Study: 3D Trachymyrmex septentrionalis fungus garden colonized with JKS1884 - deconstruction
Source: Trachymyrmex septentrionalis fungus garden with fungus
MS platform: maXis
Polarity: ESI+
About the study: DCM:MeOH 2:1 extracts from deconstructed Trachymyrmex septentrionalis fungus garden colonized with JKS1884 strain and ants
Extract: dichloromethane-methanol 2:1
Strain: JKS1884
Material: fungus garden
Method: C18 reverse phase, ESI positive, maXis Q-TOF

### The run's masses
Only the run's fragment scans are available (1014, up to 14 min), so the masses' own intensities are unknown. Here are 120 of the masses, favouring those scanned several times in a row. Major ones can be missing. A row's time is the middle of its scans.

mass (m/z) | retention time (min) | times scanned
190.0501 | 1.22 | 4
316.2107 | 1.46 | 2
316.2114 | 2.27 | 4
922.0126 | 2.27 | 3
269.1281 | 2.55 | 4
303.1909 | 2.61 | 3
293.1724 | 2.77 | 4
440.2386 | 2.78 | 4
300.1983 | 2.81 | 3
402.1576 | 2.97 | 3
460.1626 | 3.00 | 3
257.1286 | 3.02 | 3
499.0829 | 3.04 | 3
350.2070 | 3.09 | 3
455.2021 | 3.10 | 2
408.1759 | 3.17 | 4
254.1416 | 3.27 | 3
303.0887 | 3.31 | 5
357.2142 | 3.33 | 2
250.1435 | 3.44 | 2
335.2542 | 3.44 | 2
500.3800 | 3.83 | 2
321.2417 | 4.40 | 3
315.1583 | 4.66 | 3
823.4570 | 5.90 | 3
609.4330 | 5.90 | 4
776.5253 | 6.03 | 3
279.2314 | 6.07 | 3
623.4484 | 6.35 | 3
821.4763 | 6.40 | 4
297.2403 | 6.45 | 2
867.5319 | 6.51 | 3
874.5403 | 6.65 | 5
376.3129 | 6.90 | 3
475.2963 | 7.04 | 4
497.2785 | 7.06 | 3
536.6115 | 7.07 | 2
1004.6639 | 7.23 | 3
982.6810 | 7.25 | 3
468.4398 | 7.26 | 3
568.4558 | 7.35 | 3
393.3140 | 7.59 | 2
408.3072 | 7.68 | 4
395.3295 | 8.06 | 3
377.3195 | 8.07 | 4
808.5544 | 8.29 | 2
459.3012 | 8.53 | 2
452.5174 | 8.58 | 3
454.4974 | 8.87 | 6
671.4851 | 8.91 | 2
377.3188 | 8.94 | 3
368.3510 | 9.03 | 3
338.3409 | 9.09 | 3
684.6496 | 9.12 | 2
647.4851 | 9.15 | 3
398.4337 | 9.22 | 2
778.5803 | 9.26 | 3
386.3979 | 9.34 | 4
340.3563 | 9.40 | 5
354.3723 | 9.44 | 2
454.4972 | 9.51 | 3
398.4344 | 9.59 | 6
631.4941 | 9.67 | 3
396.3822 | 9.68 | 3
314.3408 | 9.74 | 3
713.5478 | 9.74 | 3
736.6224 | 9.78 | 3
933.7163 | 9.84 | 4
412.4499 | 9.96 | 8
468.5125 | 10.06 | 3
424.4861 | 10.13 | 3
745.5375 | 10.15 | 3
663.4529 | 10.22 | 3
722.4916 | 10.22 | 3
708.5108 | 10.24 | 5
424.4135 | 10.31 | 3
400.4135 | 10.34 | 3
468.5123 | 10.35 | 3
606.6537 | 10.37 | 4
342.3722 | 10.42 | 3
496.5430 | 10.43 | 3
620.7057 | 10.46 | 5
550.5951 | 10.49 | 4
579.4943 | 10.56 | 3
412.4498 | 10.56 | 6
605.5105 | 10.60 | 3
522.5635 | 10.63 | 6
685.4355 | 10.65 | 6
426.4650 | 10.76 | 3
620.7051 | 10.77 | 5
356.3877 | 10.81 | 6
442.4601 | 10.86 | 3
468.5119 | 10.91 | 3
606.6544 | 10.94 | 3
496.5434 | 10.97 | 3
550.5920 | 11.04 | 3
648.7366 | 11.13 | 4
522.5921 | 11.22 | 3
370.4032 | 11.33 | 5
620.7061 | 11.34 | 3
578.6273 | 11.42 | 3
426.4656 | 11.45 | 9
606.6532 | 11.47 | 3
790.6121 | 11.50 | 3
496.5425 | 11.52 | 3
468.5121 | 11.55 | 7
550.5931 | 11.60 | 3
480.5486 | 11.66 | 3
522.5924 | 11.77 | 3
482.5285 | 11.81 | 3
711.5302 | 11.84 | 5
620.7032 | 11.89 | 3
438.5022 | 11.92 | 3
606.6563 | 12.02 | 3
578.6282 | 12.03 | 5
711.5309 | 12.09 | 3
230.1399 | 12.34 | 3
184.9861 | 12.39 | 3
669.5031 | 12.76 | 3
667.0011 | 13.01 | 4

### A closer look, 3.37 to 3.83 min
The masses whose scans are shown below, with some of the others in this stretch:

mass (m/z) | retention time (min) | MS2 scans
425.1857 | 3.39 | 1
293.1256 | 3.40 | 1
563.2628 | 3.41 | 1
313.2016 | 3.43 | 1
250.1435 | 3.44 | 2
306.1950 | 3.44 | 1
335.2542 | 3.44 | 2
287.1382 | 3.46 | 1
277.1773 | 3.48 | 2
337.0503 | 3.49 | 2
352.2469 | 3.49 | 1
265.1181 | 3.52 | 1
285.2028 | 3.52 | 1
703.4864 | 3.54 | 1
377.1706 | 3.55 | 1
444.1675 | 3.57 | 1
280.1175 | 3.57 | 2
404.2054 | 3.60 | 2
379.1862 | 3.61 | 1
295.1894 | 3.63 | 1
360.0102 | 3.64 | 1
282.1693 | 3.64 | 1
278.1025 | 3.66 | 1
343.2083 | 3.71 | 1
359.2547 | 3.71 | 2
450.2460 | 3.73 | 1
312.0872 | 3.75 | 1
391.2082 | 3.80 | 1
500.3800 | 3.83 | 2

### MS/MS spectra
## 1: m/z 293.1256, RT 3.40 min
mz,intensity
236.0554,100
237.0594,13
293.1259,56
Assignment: [M+Na]+ of C16H18N2O2, probably Quinolactacin A, CCC(C)C1N=C(O)c2c1n(C)c1ccccc1c2=O. Estimated probability 0.74.
Ranked candidates for C16H18N2O2 [M+Na]+: Quinolactacin A, CCC(C)C1N=C(O)c2c1n(C)c1ccccc1c2=O 74%; Quinolactacin E, CC(C)CC1NC(=O)c2c1n(C)c1ccccc1c2=O 4%; something else 22%
Peak assignments: m/z 236.0554 C12H9N2NaO2+•; m/z 293.1259 C16H18N2NaO2+ (precursor)

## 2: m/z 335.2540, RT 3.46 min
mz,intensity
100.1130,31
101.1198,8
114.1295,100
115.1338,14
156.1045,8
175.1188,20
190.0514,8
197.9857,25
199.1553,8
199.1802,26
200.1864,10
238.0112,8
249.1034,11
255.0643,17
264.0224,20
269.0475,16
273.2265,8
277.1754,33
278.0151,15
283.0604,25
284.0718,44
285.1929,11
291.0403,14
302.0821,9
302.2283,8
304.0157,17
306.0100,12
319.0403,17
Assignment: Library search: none. No formula scored well. Fragments with one fitting formula: 100.1130 C6H14N+.

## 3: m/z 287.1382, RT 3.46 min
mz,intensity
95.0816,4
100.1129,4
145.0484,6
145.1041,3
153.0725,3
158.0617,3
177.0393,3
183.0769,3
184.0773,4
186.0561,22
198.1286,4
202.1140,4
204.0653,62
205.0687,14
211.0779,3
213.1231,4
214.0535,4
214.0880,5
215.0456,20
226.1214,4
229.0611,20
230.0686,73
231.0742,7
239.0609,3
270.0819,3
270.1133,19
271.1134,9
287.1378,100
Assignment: Ion C16H19N2O3+, likely [M+H]+ of C16H18N2O3; structure open. Estimated probability 0.88.
Ranked candidates for C16H18N2O3 [M+H]+: Quinolactacin C, CCC(C)C1(O)NC(=O)c2c1n(C)c1ccccc1c2=O 8%; Quinolactacin D1/D2, CC(C)CC1(O)NC(=O)c2c1n(C)c1ccccc1c2=O 5%; something else 87%
Peak assignments: m/z 100.1129 C6H14N+; m/z 183.0769 C8H11N2O3+; m/z 186.0561 C11H8NO2+; m/z 198.1286 C14H16N+; m/z 204.0653 C11H10NO3+; m/z 215.0456 C11H7N2O3+; m/z 229.0611 C12H9N2O3+; m/z 230.0686 C12H10N2O3+•; m/z 270.1133 C16H16NO3+; m/z 287.1378 C16H19N2O3+ (precursor)

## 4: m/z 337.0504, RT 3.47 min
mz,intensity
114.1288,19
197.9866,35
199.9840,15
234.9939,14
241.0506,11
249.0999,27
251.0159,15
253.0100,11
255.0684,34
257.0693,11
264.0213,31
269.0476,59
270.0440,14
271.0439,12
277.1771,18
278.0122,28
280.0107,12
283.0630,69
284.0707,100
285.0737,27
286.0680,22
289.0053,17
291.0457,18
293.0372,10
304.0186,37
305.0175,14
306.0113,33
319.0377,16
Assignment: Ion C16H15Cl2N2O2+, likely [M+H]+ of C16H14Cl2N2O2; structure open. Estimated probability 0.95.
Ranked candidates for C16H14Cl2N2O2 [M+H]+: 2,8-Dichlororugulovasine A, CNC1Cc2c(Cl)[nH]c3c(Cl)ccc(c23)C12C=C(C)C(=O)O2 26%; something else 74%
Peak assignments: m/z 197.9866 C9H6Cl2N+; m/z 255.0684 C15H12ClN2+; m/z 264.0213 C13H10Cl2N2+•; m/z 269.0476 C15H10ClN2O+; m/z 270.0440 C13H14Cl2NO+; m/z 283.0630 C16H12ClN2O+; m/z 284.0707 C16H13ClN2O+•; m/z 289.0053 C15H9Cl2NO+•; m/z 291.0457 C15H13Cl2N2+; m/z 293.0372 C15H13Cl2NO+•; m/z 304.0186 C15H10Cl2N2O+•

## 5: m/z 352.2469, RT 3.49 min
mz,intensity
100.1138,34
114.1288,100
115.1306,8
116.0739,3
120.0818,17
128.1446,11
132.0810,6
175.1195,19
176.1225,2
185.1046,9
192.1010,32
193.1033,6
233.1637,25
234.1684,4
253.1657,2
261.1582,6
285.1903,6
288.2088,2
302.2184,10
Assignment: Best ion formula, uncertain: C20H34NO4+. A better scan would help confirm this. Estimated probability 0.73.

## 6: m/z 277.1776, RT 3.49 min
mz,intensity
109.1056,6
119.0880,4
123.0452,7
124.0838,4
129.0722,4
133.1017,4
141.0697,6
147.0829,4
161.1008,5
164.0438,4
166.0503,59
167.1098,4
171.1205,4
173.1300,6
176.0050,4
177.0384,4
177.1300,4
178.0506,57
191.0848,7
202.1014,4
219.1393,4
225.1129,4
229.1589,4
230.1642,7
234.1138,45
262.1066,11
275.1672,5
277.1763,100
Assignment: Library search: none. No formula scored well.

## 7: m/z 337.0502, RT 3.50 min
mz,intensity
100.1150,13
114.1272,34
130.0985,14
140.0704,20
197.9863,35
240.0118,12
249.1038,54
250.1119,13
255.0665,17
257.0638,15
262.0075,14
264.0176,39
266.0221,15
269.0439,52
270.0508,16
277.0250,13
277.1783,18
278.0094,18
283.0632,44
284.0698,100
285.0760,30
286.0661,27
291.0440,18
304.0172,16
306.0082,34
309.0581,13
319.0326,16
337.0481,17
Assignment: The ion is C16H15Cl2N2O2+. A better scan would help confirm this.

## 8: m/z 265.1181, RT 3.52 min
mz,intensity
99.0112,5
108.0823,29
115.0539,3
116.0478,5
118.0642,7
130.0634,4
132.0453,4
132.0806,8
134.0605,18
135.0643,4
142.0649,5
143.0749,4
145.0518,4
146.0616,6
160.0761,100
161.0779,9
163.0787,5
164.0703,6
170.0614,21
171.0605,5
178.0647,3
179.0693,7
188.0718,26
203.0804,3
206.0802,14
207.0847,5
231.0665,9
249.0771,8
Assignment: Best ion formula, uncertain: C13H17N2O4+. Estimated probability 0.51.
Peak assignments: m/z 132.0806 C9H10N+; m/z 134.0605 C8H8NO+; m/z 142.0649 C10H8N+; m/z 160.0761 C10H10NO+; m/z 164.0703 C9H10NO2+; m/z 188.0718 C11H10NO2+

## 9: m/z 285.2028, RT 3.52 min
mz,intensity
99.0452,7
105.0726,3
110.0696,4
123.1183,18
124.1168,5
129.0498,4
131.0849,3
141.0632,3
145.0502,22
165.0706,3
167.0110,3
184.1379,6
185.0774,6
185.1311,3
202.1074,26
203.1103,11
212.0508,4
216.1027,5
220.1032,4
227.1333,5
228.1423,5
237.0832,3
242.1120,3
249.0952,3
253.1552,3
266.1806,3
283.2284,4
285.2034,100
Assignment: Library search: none. No formula scored well.

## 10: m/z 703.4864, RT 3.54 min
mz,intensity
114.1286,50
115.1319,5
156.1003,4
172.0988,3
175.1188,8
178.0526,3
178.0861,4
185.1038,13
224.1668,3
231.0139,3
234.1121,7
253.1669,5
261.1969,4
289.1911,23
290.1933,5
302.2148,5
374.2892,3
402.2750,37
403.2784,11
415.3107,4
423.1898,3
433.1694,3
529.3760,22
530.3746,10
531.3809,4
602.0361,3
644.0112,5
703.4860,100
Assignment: Best ion formula, uncertain: C36H63N8O6+. Estimated probability 0.67.
Ranked candidates for C36H62N8O6 [M+H]+: CCC(C)C(C(=O)NC(CCCN=C(N)N)C(=O)O)N(C)C(=O)C(CC(C)C)NC(=O)C(Cc1ccccc1)NC(=O)C(CC(C)C)N(C)C 16%; something else 84%
Peak assignments: m/z 114.1286 C7H16N+; m/z 175.1188 C6H15N4O2+; m/z 178.0861 C10H12NO2+; m/z 185.1038 C7H13N4O2+; m/z 234.1121 C13H16NO3+; m/z 253.1669 C12H21N4O2+; m/z 261.1969 C16H25N2O+; m/z 289.1911 C17H25N2O2+; m/z 402.2750 C23H36N3O3+; m/z 529.3760 C30H49N4O4+; m/z 703.4860 C36H63N8O6+ (precursor)

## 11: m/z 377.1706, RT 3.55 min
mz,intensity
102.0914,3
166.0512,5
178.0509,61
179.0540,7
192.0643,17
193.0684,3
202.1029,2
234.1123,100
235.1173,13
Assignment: Ion C19H25N2O6+, likely [M+H]+ of C19H24N2O6; structure open. Estimated probability 0.84. Class: Carboxylic acids and derivatives.
Ranked candidates for C19H24N2O6 [M+H]+: CC(C)CC(C(=O)N1CCCC1C(=O)O)N1Cc2c(O)cc(O)cc2C1=O (in silico) 18%; something else 82%
Peak assignments: m/z 178.0509 C9H8NO3+; m/z 234.1123 C13H16NO3+

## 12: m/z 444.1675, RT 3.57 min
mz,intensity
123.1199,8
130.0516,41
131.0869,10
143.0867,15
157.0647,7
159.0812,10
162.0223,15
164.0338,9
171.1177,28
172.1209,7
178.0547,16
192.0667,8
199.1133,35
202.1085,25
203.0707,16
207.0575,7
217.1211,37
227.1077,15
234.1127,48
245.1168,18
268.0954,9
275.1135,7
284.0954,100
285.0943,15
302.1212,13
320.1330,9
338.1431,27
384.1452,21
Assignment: Best ion formula, uncertain: C20H30NO8S+. Estimated probability 0.51.
Peak assignments: m/z 143.0867 C11H11+; m/z 157.0647 C11H9O+; m/z 159.0812 C11H11O+; m/z 162.0223 C5H8NO3S+; m/z 164.0338 C8H6NO3+; m/z 171.1177 C13H15+; m/z 192.0667 C10H10NO3+; m/z 202.1085 C9H16NO4+; m/z 203.0707 C12H11O3+; m/z 227.1077 C15H15O2+; m/z 234.1127 C13H16NO3+; m/z 245.1168 C15H17O3+; m/z 275.1135 C12H19O7+; m/z 284.0954 C13H18NO4S+; m/z 285.0943 C17H17O2S+; m/z 302.1212 C17H20NO2S+; m/z 338.1431 C17H24NO4S+

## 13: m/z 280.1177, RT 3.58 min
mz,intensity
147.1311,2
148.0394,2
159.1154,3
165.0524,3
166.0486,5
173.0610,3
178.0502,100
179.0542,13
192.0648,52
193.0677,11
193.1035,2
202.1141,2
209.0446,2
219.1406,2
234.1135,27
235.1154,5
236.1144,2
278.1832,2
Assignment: Ion C14H18NO5+, likely [M+H]+ of C14H17NO5; structure open. Estimated probability 0.97. Class: Carboxylic acids and derivatives.
Ranked candidates for C14H17NO5 [M+H]+: CC(C)CC(C(=O)O)N1Cc2c(O)cc(O)cc2C1=O (in silico) 22%; something else 78%
Peak assignments: m/z 178.0502 C9H8NO3+; m/z 192.0648 C10H10NO3+; m/z 234.1135 C13H16NO3+

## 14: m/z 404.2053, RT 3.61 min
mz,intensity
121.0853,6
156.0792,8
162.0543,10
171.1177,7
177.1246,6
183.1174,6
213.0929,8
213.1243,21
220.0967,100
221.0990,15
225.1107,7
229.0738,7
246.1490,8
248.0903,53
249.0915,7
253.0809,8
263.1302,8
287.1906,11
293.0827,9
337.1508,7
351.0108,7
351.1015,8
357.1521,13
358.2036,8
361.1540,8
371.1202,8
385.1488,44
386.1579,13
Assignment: Best ion formula, uncertain: C22H30NO6+. A better scan would help confirm this.

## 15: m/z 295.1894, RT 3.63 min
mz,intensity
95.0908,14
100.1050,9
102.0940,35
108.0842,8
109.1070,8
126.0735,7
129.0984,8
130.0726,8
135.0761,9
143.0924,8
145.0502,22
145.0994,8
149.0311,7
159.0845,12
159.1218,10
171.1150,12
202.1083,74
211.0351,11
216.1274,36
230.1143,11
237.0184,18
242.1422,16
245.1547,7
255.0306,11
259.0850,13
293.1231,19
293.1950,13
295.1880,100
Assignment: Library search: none. No formula scored well.

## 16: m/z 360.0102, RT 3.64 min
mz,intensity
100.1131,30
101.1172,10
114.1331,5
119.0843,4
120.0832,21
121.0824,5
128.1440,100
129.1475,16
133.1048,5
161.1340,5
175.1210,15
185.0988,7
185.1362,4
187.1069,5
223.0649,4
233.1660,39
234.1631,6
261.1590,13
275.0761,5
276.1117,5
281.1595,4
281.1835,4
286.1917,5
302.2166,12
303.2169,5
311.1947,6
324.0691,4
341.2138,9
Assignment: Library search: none. No formula scored well. Fragments with one fitting formula: 128.1440 C8H18N+, 100.1131 C6H14N+.

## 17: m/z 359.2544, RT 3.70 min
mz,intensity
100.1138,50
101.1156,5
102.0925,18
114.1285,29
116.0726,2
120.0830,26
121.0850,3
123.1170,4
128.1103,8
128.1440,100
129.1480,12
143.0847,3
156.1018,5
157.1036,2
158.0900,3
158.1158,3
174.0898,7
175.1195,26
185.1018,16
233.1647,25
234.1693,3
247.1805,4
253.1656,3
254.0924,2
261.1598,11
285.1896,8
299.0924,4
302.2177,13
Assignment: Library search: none. No formula scored well. Fragments with one fitting formula: 128.1440 C8H18N+, 114.1285 C7H16N+.

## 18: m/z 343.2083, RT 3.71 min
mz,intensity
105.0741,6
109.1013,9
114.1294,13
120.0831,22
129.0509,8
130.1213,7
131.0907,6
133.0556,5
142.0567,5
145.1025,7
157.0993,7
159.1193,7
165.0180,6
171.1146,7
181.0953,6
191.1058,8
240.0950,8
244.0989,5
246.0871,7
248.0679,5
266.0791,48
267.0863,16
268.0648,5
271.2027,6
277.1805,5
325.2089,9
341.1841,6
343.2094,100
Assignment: Best ion formula, uncertain: C16H32NaO6+. A better scan would help confirm this. Much of the strong signal is not assigned to this ion.

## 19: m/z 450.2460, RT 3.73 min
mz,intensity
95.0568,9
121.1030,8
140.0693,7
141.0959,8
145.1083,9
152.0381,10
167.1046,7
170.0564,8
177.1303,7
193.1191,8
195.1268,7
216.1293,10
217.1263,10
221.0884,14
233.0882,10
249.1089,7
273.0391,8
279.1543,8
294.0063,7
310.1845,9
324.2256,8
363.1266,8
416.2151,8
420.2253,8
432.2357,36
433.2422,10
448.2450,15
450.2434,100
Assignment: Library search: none. No formula scored well. Losses from the precursor: H2O to 432.2357. Fragments with one fitting formula: 145.1083 C5H13N4O+.

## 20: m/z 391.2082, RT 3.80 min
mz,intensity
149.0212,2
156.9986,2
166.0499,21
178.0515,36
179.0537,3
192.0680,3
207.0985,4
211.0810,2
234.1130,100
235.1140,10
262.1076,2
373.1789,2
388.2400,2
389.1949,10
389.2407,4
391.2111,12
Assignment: Best ion formula, uncertain: C20H32NaO6+. A better scan would help confirm this. Much of the strong signal is not assigned to this ion.

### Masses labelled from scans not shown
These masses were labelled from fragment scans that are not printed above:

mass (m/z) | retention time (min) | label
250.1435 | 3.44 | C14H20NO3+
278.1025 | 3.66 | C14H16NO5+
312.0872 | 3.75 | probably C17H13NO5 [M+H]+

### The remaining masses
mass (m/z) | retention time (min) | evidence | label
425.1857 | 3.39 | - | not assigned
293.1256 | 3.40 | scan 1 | likely Quinolactacin A, C16H18N2O2 [M+Na]+
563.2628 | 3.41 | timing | probably [2M+Na]+ of the molecule that gives 293.1256 (likely Quinolactacin A)
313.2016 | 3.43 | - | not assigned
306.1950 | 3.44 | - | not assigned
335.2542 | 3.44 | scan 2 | not assigned
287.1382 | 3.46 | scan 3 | probably C16H18N2O3 [M+H]+
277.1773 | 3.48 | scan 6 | not assigned
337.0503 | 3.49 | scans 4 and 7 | probably C16H14Cl2N2O2 [M+H]+
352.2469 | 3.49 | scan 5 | tentatively C20H34NO4+
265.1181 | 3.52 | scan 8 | tentatively C13H17N2O4+
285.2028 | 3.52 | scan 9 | not assigned
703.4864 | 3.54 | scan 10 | tentatively C36H63N8O6+
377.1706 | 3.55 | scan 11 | probably C19H24N2O6 [M+H]+
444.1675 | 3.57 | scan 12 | tentatively C20H30NO8S+
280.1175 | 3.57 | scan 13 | probably C14H17NO5 [M+H]+
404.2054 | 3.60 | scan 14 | tentatively C22H30NO6+
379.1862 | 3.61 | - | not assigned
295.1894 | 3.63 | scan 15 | not assigned
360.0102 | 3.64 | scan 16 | not assigned
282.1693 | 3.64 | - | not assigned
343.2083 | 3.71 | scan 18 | tentatively C16H32NaO6+ (the spectrum may be mixed)
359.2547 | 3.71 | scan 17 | not assigned
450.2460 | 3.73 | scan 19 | not assigned
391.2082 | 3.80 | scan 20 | tentatively C20H32NaO6+ (the spectrum may be mixed)
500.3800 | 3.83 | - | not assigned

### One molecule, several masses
- At 3.40 min, 2 masses probably come from one molecule, likely Quinolactacin A (C16H18N2O2): 293.1256 [M+Na]+ and 563.2628 [2M+Na]+.